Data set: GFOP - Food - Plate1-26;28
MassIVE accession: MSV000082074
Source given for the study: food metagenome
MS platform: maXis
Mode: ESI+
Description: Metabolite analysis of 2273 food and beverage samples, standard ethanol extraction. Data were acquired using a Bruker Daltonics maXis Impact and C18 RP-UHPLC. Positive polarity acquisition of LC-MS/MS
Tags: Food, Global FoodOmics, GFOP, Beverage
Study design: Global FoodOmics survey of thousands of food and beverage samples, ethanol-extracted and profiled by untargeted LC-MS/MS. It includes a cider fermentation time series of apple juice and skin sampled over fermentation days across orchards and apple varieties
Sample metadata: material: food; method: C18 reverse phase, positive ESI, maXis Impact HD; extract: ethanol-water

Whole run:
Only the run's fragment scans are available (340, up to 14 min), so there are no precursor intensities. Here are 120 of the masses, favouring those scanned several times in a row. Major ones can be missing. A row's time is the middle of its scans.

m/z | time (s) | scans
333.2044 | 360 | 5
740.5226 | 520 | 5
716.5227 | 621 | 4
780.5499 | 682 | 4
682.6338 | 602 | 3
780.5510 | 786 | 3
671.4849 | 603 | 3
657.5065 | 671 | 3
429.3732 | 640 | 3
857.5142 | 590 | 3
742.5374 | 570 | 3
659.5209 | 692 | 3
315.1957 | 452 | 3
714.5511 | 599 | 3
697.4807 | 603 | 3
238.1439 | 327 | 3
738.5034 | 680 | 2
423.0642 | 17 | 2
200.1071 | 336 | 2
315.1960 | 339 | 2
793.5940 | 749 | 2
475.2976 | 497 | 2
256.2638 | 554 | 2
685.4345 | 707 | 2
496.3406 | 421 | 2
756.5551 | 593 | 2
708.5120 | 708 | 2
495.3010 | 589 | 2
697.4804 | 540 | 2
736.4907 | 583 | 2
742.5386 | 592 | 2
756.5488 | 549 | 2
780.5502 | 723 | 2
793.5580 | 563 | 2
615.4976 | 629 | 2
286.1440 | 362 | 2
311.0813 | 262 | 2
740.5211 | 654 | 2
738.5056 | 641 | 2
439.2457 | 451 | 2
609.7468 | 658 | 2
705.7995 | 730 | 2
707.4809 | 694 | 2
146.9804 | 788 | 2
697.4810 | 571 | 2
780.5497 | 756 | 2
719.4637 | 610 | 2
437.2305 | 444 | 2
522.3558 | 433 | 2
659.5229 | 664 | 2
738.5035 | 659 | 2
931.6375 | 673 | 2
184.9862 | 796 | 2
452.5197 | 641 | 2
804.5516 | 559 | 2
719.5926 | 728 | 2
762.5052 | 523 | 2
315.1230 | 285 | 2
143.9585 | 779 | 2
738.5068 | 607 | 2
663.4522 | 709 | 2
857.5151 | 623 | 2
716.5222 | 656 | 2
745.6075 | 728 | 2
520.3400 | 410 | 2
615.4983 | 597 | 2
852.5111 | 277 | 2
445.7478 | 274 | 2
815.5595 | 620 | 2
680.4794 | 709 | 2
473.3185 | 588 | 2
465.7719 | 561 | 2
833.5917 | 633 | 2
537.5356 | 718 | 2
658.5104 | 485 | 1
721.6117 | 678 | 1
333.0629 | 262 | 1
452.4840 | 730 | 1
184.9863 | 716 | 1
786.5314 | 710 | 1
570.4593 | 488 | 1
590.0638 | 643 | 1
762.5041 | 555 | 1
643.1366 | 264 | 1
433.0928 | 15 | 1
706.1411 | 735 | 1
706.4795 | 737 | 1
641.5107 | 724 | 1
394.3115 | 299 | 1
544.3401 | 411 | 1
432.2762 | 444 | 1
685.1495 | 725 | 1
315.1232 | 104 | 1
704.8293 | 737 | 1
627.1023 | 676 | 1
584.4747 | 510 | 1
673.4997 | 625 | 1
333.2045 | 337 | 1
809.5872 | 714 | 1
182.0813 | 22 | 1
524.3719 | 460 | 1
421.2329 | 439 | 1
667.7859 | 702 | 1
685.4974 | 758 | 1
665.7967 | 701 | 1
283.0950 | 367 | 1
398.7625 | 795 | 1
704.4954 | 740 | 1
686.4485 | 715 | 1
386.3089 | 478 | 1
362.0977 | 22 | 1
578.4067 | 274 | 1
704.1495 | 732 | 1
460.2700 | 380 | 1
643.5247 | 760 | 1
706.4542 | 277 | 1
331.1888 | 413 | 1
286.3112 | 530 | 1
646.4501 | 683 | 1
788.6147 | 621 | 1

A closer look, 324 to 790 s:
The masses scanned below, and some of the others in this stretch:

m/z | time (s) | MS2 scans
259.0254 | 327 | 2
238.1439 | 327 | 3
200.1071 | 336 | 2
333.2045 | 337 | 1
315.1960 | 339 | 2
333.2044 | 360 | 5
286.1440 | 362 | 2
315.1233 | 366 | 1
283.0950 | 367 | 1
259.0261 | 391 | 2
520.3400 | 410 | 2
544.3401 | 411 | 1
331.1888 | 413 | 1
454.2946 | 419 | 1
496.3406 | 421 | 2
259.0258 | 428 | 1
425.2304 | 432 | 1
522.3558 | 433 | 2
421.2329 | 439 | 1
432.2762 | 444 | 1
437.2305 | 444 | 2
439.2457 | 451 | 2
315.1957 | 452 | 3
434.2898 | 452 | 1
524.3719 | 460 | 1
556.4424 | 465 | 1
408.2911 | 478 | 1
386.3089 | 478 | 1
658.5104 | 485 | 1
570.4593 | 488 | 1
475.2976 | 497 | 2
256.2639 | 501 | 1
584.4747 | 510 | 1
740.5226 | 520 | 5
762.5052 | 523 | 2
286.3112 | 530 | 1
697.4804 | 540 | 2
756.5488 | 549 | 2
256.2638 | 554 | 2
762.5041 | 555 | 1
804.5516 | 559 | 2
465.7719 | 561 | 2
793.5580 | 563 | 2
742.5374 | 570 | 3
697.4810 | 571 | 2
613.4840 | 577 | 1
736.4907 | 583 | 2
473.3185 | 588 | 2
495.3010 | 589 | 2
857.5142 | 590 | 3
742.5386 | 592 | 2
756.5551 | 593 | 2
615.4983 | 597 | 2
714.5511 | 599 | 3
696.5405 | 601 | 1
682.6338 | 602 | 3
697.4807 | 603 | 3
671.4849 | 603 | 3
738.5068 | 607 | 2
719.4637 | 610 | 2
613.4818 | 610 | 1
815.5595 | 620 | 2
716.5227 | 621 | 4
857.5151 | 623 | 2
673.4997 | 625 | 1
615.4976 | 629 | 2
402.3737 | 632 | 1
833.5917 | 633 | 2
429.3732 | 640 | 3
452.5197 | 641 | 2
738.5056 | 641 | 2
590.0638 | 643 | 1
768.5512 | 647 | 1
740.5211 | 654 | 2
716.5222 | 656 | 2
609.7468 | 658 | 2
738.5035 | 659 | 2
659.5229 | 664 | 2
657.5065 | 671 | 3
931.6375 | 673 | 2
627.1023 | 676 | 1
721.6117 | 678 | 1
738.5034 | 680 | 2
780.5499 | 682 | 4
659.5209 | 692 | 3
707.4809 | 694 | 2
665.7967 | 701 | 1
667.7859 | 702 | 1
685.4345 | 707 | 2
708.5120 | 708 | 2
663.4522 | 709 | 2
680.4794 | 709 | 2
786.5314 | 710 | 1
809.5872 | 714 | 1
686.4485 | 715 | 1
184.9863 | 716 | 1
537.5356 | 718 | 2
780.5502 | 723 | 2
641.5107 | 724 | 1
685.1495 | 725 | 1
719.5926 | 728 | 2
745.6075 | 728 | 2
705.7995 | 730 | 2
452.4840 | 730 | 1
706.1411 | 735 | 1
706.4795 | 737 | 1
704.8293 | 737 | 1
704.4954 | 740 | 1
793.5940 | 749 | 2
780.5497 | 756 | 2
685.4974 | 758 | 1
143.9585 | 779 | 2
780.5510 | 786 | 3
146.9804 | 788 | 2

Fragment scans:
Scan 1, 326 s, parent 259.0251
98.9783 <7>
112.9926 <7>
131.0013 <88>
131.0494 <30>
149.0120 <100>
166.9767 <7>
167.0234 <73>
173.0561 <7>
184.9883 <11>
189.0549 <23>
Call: Reads as metal adduct ion. Estimated probability 0.82.

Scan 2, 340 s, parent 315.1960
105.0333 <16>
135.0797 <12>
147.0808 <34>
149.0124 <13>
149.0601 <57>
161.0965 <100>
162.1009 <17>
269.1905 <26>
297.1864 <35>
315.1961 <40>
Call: Ion formula C20H27O3+; adduct and structure open. Estimated probability 1.00.
Peak formulas, by exact mass: 105.0333 = C7H5O+; 147.0808 = C10H11O+ (loss of C10H16O2); 149.0601 = C9H9O2+ (loss of C11H18O); 161.0965 = C11H13O+ (loss of C9H14O2); 269.1905 = C19H25O+ (loss of CH2O2); 297.1864 = C20H25O2+ (loss of H2O); 315.1961 = precursor

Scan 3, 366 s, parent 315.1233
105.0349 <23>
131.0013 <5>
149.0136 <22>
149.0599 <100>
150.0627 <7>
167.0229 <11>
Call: [M+H]+ of C18H18O5; best candidate, uncertain: Diethylene glycol dibenzoate, O=C(OCCOCCOC(=O)c1ccccc1)c1ccccc1. Estimated probability 0.58.
Peak formulas, by exact mass: 105.0349 = C7H5O+; 149.0599 = C9H9O2+ (loss of C9H10O3)
Chance of each structure for C18H18O5 [M+H]+: 58% Diethylene glycol dibenzoate, O=C(OCCOCCOC(=O)c1ccccc1)c1ccccc1; 42% not listed

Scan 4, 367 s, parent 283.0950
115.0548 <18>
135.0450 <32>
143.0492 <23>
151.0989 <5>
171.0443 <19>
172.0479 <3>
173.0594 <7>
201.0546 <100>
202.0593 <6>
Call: Small ions: 151.0989 C7H11N4+, 115.0548 C9H7+.

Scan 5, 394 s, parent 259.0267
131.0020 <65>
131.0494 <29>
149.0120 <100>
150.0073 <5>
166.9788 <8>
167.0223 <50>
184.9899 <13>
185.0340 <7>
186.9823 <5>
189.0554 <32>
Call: Reads as metal adduct ion. Estimated probability 0.82.

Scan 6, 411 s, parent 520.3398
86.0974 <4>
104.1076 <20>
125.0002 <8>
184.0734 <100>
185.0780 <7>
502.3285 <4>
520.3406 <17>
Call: Lipid: LPC 18:2 (C26H50NO7P, [M+H]+).
Peak formulas, by exact mass: 104.1076 = C5H14NO+; 125.0002 = C2H6O4P+; 184.0734 = C5H15NO4P+; 520.3406 = precursor

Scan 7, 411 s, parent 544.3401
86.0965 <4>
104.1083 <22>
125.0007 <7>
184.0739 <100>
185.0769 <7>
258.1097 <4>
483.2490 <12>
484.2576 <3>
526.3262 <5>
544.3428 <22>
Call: Probably LPC 20:4, C28H50NO7P, as [M+H]+. Another ion of the same compound would help confirm this. Estimated probability 0.82.
Peak formulas, by exact mass: 86.0965 = C5H12N+; 104.1083 = C5H14NO+; 125.0007 = C2H6O4P+; 184.0739 = C5H15NO4P+; 544.3428 = precursor

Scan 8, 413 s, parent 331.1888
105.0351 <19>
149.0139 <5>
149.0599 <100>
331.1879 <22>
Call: C18H28NaO4+; most likely C18H28O4 as [M+Na]+. No structure assigned. Another ion of the same compound would help confirm this. Estimated probability 0.72.
Peak formulas, by exact mass: 149.0599 = C9H9O2+ (loss of C9H19NaO2); 331.1879 = precursor

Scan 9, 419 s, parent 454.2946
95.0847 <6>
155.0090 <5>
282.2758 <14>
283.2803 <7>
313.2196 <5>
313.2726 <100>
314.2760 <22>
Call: Ion formula C21H45NO7P+; adduct and structure open. A better scan would help confirm this.

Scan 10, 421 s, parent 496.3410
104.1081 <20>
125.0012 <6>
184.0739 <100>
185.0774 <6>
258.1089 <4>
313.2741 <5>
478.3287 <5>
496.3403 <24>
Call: LPC 16:0, C24H50NO7P, [M+H]+; lysophosphatidylcholine by its class-specific fragments. Branching and the place of the chain on the backbone are not determined.
Peak formulas, by exact mass: 104.1081 = C5H14NO+; 125.0012 = C2H6O4P+; 184.0739 = C5H15NO4P+; 313.2741 = C19H37O3+ (loss of C5H14NO4P); 496.3403 = precursor

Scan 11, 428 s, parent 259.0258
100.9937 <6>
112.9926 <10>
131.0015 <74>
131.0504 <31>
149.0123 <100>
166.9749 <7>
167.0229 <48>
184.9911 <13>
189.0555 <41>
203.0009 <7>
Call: Reads as metal adduct ion. Estimated probability 0.82.

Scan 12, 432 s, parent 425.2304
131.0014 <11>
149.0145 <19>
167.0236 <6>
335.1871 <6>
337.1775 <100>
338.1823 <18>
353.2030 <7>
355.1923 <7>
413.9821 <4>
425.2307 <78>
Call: Tentative composition C24H34NaO5+. Another ion of the same compound would help confirm this.

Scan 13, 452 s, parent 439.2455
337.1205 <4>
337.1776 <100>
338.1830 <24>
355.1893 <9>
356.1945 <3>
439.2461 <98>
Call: C25H36NaO5+; most likely C25H36O5 as [M+Na]+. No structure assigned.

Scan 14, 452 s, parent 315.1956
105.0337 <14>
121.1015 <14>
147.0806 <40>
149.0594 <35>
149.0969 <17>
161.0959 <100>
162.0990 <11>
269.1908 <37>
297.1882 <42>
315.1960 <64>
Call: Ion formula C20H27O3+; adduct and structure open. A better scan would help confirm this. Estimated probability 0.98.
Peak formulas, by exact mass: 105.0337 = C7H5O+; 121.1015 = C9H13+ (loss of C11H14O3); 147.0806 = C10H11O+ (loss of C10H16O2); 149.0594 = C9H9O2+ (loss of C11H18O); 149.0969 = C10H13O+ (loss of C10H14O2); 161.0959 = C11H13O+ (loss of C9H14O2); 269.1908 = C19H25O+ (loss of CH2O2); 315.1960 = precursor

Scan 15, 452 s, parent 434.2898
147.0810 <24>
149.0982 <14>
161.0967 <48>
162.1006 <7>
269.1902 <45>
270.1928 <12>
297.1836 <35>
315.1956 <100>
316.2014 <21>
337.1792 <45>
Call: Elutes with scan 13, and together they fit one molecule, C25H36O5, as [M+Na]+ there and [M+NH4]+ here. The ion is then C25H40NO5+.

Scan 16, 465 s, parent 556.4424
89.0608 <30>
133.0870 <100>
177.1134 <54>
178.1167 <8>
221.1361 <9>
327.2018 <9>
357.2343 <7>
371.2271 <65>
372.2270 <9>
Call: Likely Octaethylene glycol monododecyl ether, CCCCCCCCCCCCOCCOCCOCCOCCOCCOCCOCCOCCO or a close isomer (C28H58O9, [M+NH4]+). Estimated probability 0.74. Class: Organooxygen compounds.
Peak formulas, by exact mass: 89.0608 = C4H9O2+; 133.0870 = C6H13O3+; 177.1134 = C8H17O4+; 327.2018 = C14H31O8+

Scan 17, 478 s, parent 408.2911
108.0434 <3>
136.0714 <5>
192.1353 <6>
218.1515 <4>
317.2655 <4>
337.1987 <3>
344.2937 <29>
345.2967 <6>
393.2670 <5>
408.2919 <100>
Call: C22H43NNaO2S+; most likely C22H43NO2S as [M+Na]+. No structure assigned. Another ion of the same compound would help confirm this. Estimated probability 0.76.
Peak formulas, by exact mass: 108.0434 = C4H7NNaO+; 218.1515 = C12H21NNaO+ (loss of C10H22OS); 344.2937 = C21H39NNaO+ (loss of CH4OS); 408.2919 = precursor

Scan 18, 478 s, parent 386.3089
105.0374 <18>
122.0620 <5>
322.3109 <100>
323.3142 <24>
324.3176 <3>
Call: Elutes with scan 17, and together they fit one molecule, C22H43NO2S, as [M+Na]+ there and [M+H]+ here. So this ion is probably C22H44NO2S+.
Peak formulas, by exact mass: 105.0374 = C4H9OS+; 322.3109 = C21H40NO+ (loss of CH4OS)
Chance of each structure for C22H43NO2S [M+H]+: 19% CCCCCCCCC=CCCCCCCCC(=O)NCCCS(C)=O (in silico); 81% not listed

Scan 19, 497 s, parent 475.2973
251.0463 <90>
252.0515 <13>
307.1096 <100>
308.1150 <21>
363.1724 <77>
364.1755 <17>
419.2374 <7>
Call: C28H44O4P+; most likely C28H43O4P as [M+H]+. No structure assigned.

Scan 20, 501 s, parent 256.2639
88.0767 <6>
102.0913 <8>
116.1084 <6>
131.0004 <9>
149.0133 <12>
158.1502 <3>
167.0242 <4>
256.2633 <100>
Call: Ion formula C16H34NO+; adduct and structure open. A better scan would help confirm this.

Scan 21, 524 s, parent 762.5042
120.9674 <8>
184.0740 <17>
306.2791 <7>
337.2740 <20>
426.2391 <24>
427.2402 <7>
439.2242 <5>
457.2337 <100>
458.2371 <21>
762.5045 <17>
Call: C41H74NNaO8P+; most likely C41H74NO8P as [M+Na]+. No structure assigned. Estimated probability 0.93. Class: Glycerophospholipids.
Peak formulas, by exact mass: 426.2391 = C20H38NNaO5P+; 439.2242 = C21H37NaO6P+; 457.2337 = C21H39NaO7P+; 762.5045 = precursor

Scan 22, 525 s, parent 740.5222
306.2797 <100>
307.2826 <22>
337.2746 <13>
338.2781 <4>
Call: Comes out with scan 21, and together they fit one molecule, C41H74NO8P, as [M+Na]+ there and [M+H]+ here. Likely LNAPE 18:2/N-18:2, CCCCCC=CCC=CCCCCCCCC(=O)NCCOP(=O)(O)OCC(O)COC(=O)CCCCCCCC=CCC=CCCCCC or a close isomer (C41H74NO8P, [M+H]+). Estimated probability 0.74. Class: Glycerophospholipids.
Peak formulas, by exact mass: 306.2797 = C20H36NO+; 337.2746 = C21H37O3+

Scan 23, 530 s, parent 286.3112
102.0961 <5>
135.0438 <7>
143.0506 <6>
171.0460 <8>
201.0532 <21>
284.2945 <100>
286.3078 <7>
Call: Ion formula C18H40NO+; adduct and structure open. A better scan would help confirm this.

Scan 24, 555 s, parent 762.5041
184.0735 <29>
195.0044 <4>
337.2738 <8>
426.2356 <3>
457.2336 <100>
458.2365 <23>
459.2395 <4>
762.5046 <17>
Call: C41H74NNaO8P+; most likely C41H74NO8P as [M+Na]+. No structure assigned. Estimated probability 0.93. Class: Glycerophospholipids.
Peak formulas, by exact mass: 457.2336 = C21H39NaO7P+; 762.5046 = precursor

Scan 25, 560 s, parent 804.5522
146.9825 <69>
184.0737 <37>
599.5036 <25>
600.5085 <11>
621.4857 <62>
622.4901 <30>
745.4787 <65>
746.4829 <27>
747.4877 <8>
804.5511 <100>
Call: A weak lead: PC 36:4, C44H80NO8P, [M+Na]+. Estimated probability 0.61.
Peak formulas, by exact mass: 146.9825 = C2H5NaO4P+; 599.5036 = C37H68NaO4+; 745.4787 = C41H71NaO8P+ (loss of C3H9N); 804.5511 = precursor

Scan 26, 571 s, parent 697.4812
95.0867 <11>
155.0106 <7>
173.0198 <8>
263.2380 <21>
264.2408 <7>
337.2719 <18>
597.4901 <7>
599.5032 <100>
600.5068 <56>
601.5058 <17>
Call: Ion formula C39H70O8P+; adduct and structure open.

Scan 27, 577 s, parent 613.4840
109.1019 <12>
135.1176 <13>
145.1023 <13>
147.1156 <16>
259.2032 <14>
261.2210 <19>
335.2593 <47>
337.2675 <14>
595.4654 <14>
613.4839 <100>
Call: C39H65O5+; most likely C39H64O5 as [M+H]+. No structure assigned.

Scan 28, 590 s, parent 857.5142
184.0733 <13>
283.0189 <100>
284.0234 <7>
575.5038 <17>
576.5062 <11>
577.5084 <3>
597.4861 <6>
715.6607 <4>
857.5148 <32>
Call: Ion formula C43H79NaO13P+; adduct and structure open.

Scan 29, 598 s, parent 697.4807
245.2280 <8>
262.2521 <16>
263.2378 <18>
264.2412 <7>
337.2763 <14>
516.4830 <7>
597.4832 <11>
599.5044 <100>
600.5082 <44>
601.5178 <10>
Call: C39H70O8P+; most likely C39H69O8P as [M+H]+. No structure assigned. Estimated probability 0.92. Class: Glycerophospholipids.
Peak formulas, by exact mass: 245.2280 = C18H29+; 263.2378 = C18H31O+; 599.5044 = C39H67O4+ (loss of H3PO4)

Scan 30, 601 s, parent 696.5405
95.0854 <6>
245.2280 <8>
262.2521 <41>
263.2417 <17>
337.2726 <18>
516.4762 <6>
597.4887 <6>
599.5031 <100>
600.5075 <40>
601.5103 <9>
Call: Ion formula C40H74NO8+; adduct and structure open. A better scan would help confirm this.

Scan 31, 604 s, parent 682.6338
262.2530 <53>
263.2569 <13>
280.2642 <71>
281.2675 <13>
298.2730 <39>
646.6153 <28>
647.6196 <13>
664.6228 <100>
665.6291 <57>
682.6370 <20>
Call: Tentative composition C42H84NO5+. A better scan would help confirm this.

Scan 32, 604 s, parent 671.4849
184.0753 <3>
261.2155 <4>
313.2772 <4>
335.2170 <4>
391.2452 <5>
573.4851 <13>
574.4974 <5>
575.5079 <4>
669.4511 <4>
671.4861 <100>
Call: Tentative composition C39H68NaO7+. A better scan would help confirm this.

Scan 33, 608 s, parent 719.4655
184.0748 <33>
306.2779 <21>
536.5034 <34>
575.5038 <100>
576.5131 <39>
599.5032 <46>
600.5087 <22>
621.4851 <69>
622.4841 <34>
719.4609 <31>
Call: No annotation.

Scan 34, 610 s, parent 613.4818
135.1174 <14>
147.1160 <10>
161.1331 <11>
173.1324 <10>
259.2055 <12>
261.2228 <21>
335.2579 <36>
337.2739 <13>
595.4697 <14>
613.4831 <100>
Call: Ion formula C39H65O5+; adduct and structure open.

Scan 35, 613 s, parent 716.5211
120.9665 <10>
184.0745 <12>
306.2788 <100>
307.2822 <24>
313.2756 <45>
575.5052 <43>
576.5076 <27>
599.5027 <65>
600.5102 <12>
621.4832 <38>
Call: Ion formula C39H75NO8P+; adduct and structure open.

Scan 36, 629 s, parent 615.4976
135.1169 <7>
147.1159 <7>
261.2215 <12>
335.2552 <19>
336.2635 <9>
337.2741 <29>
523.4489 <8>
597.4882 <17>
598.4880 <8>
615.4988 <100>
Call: Tentative composition C39H67O5+.

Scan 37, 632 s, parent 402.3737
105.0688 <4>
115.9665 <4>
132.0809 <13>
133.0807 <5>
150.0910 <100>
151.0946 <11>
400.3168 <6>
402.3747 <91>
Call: C27H48NO+; most likely C27H47NO as [M+H]+. No structure assigned. A better scan would help confirm this. Estimated probability 0.89.
Peak formulas, by exact mass: 132.0809 = C9H10N+; 150.0910 = C9H12NO+; 402.3747 = precursor
Chance of each structure for C27H47NO [M+H]+: 19% CCCCCCCCCCCCCCCCCC(=O)N(C)CCc1ccccc1 (in silico); 81% not listed

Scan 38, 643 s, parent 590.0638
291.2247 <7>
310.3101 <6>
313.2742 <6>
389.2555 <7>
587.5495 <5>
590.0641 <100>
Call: Reads as inorganic or metal-containing ion. A better scan would help confirm this. Estimated probability 0.78.

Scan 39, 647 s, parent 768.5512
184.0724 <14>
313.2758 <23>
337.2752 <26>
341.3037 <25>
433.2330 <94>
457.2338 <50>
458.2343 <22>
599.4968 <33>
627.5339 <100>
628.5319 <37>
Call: Tentative composition C41H80NNaO8P+. Estimated probability 0.71.
Peak formulas, by exact mass: 313.2758 = C19H37O3+; 337.2752 = C21H37O3+; 433.2330 = C19H39NaO7P+; 457.2338 = C21H39NaO7P+; 627.5339 = C39H72NaO4+ (loss of C2H8NO4P)

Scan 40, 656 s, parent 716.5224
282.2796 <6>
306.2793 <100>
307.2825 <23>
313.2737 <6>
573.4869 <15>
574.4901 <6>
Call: Ion formula C39H75NO8P+; adduct and structure open.

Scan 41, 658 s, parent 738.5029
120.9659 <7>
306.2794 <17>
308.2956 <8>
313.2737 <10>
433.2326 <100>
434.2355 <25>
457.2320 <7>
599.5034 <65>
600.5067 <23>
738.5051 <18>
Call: Tentative composition C39H74NNaO8P+.

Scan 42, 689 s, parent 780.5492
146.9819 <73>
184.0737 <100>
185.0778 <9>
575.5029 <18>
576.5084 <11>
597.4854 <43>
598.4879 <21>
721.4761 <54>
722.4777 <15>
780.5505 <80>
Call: Tentative composition C42H80NNaO8P+. Estimated probability 0.62. Class: Glycerophospholipids.
Peak formulas, by exact mass: 146.9819 = C2H5NaO4P+; 575.5029 = C35H68NaO4+; 780.5505 = precursor

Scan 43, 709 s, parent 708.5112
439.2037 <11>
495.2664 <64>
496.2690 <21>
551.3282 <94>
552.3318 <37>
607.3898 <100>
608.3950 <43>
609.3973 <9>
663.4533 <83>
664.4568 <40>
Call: Candidate ion formulas, none certain: C37H76NO7P2+ 0.08.

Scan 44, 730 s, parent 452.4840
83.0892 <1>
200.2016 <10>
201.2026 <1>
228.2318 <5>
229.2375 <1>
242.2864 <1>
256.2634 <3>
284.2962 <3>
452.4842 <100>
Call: [M+H]+ of C30H61NO; a weak lead is N-hexadecyltetradecanamide, CCCCCCCCCCCCCCCCNC(=O)CCCCCCCCCCCCC or something close to it. Estimated probability 0.52. Class: Fatty Acyls.
Peak formulas, by exact mass: 200.2016 = C12H26NO+; 284.2962 = C18H38NO+ (loss of C12H24); 452.4842 = precursor
Chance of each structure for C30H61NO [M+H]+: 19% N-hexadecyltetradecanamide, CCCCCCCCCCCCCCCCNC(=O)CCCCCCCCCCCCC; 19% N-octadecyldodecanamide, CCCCCCCCCCCCCCCCCCNC(=O)CCCCCCCCCCC; 11% N-tetradecylhexadecanamide, CCCCCCCCCCCCCCCC(=O)NCCCCCCCCCCCCCC; 51% not listed

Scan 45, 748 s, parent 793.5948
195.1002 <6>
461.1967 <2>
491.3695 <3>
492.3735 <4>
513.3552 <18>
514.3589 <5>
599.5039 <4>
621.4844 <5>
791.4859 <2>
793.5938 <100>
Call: Tentative composition C48H82NaO7+.

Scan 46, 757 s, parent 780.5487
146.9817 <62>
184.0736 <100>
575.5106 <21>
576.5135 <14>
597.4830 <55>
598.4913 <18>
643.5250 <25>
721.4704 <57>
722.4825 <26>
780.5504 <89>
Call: Tentative composition C42H80NNaO8P+. Estimated probability 0.62. Class: Glycerophospholipids.
Peak formulas, by exact mass: 146.9817 = C2H5NaO4P+; 643.5250 = C41H72O3P+; 780.5504 = precursor

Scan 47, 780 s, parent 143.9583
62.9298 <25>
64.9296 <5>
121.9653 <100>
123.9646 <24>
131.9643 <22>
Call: Reads as inorganic or metal-containing ion. Estimated probability 0.80.

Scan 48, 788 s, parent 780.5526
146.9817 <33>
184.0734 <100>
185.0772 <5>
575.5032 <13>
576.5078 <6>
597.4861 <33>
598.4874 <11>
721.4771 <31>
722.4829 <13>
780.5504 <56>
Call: Tentative composition C42H80NNaO8P+. Estimated probability 0.62. Class: Glycerophospholipids.
Peak formulas, by exact mass: 146.9817 = C2H5NaO4P+; 575.5032 = C35H68NaO4+; 780.5504 = precursor

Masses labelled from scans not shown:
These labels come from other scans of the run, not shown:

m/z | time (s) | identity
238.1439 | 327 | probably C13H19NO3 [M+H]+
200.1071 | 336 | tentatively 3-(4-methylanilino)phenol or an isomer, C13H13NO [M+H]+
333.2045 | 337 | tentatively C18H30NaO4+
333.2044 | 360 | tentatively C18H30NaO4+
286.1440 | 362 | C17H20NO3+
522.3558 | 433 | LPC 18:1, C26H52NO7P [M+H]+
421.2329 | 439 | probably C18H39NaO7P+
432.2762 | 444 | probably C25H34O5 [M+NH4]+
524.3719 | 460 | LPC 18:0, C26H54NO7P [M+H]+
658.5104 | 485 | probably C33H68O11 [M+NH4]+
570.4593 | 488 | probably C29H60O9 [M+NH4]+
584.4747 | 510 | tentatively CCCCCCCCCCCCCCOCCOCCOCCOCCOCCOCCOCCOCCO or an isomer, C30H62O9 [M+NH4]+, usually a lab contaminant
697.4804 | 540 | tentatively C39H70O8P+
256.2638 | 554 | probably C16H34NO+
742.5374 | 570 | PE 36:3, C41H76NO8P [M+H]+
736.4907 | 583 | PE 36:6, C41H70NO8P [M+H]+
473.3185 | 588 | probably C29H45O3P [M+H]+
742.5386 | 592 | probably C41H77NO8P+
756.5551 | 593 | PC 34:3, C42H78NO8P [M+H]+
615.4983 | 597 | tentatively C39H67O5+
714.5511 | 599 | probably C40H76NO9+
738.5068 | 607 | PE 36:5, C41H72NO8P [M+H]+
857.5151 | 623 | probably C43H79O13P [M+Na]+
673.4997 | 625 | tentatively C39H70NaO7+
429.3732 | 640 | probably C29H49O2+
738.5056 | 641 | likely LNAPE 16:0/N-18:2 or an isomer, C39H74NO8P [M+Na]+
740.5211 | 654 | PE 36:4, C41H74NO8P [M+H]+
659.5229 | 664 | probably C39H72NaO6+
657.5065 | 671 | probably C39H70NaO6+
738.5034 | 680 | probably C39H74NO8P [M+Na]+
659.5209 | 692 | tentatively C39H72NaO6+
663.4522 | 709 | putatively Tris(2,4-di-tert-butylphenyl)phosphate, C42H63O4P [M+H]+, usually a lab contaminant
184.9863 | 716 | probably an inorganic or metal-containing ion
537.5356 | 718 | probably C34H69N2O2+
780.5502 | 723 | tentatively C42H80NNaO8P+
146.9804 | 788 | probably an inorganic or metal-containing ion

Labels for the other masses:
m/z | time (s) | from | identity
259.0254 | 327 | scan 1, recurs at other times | probably a metal adduct ion (perhaps background, or a peak's tail)
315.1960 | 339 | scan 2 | C20H27O3+
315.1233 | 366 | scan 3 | tentatively Diethylene glycol dibenzoate, C18H18O5 [M+H]+, usually a lab contaminant
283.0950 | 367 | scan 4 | unlabelled
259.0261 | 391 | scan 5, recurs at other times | probably a metal adduct ion (perhaps background, or a peak's tail)
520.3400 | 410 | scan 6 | LPC 18:2, C26H50NO7P [M+H]+
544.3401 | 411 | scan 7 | likely LPC 20:4, C28H50NO7P [M+H]+
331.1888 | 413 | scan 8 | probably C18H28O4 [M+Na]+
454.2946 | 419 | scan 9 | probably C21H45NO7P+
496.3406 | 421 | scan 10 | LPC 16:0, C24H50NO7P [M+H]+
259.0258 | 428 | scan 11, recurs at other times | probably a metal adduct ion (perhaps background, or a peak's tail)
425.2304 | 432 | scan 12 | tentatively C24H34NaO5+
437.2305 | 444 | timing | probably [M+Na]+ of the molecule that gives 432.2762 (C25H34O5)
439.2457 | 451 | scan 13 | probably C25H36O5 [M+Na]+
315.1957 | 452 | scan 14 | probably C20H27O3+
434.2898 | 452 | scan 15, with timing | probably [M+NH4]+ of the molecule that gives 439.2457 (C25H36O5)
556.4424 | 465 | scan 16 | likely Octaethylene glycol monododecyl ether or an isomer, C28H58O9 [M+NH4]+, usually a lab contaminant
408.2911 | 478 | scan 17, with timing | probably [M+Na]+ of the molecule that gives 386.3089 (C22H43NO2S)
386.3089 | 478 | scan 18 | probably C22H43NO2S [M+H]+
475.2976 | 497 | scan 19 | probably C28H43O4P [M+H]+
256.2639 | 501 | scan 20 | probably C16H34NO+
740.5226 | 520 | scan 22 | likely LNAPE 18:2/N-18:2 or an isomer, C41H74NO8P [M+H]+
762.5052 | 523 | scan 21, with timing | probably [M+Na]+ of the molecule that gives 740.5226 (likely LNAPE 18:2/N-18:2 or an isomer)
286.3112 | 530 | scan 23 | probably C18H40NO+
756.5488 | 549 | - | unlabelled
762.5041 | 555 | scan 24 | probably C41H74NO8P [M+Na]+
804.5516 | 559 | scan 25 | tentatively PC 36:4, C44H80NO8P [M+Na]+
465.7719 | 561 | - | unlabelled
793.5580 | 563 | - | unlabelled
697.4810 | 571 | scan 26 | probably C39H70O8P+
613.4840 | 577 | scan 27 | probably C39H64O5 [M+H]+
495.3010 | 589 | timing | probably [M+Na]+ of the molecule that gives 473.3185 (C29H45O3P)
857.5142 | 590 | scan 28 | probably C43H79NaO13P+
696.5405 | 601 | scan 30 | probably C40H74NO8+
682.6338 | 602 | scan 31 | tentatively C42H84NO5+
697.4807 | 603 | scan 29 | probably C39H69O8P [M+H]+
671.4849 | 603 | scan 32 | tentatively C39H68NaO7+
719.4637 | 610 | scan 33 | unlabelled
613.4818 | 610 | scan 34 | probably C39H65O5+
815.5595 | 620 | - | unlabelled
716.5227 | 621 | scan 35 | probably C39H75NO8P+
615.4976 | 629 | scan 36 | tentatively C39H67O5+
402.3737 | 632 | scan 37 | probably C27H47NO [M+H]+
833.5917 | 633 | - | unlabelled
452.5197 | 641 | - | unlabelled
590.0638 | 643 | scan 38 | probably an inorganic or metal-containing ion
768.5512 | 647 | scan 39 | tentatively C41H80NNaO8P+
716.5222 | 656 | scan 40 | probably C39H75NO8P+
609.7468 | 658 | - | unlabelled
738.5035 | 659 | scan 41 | tentatively C39H74NNaO8P+
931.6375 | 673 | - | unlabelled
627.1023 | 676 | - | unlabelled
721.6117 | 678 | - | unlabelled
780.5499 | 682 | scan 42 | tentatively C42H80NNaO8P+
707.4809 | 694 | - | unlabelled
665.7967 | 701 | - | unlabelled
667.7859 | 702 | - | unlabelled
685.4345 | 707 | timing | probably [M+Na]+ of the molecule that gives 663.4522 (putatively Tris(2,4-di-tert-butylphenyl)phosphate), usually a lab contaminant
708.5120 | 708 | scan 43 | unlabelled
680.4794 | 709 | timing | probably [M+NH4]+ of the molecule that gives 663.4522 (putatively Tris(2,4-di-tert-butylphenyl)phosphate), usually a lab contaminant
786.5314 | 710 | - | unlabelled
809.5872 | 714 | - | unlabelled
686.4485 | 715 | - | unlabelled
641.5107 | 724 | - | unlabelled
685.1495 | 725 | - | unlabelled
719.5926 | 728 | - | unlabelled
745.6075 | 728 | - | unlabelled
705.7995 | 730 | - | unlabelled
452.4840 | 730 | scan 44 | tentatively N-hexadecyltetradecanamide or an isomer, C30H61NO [M+H]+
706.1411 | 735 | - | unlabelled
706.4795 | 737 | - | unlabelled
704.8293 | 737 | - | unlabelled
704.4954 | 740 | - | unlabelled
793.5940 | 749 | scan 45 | tentatively C48H82NaO7+
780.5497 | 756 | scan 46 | tentatively C42H80NNaO8P+
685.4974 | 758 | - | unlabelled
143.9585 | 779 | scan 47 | probably an inorganic or metal-containing ion
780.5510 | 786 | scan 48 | tentatively C42H80NNaO8P+

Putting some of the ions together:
- At 444 s, 2 masses probably come from one molecule, C25H34O5: 432.2762 [M+NH4]+ and 437.2305 [M+Na]+.
- At 451 s, 2 masses probably come from one molecule, C25H36O5: 439.2457 [M+Na]+ and 434.2898 [M+NH4]+.
- At 478 s, 2 masses probably come from one molecule, C22H43NO2S: 386.3089 [M+H]+ and 408.2911 [M+Na]+.
- At 520 s, 2 masses probably come from one molecule, likely LNAPE 18:2/N-18:2 or an isomer (C41H74NO8P): 740.5226 [M+H]+ and 762.5052 [M+Na]+.
- At 588 s, 2 masses probably come from one molecule, C29H45O3P: 473.3185 [M+H]+ and 495.3010 [M+Na]+.
- At 709 s, 3 masses probably come from one molecule, putatively Tris(2,4-di-tert-butylphenyl)phosphate (C42H63O4P), usually a lab contaminant: 663.4522 [M+H]+, 685.4345 [M+Na]+ and 680.4794 [M+NH4]+.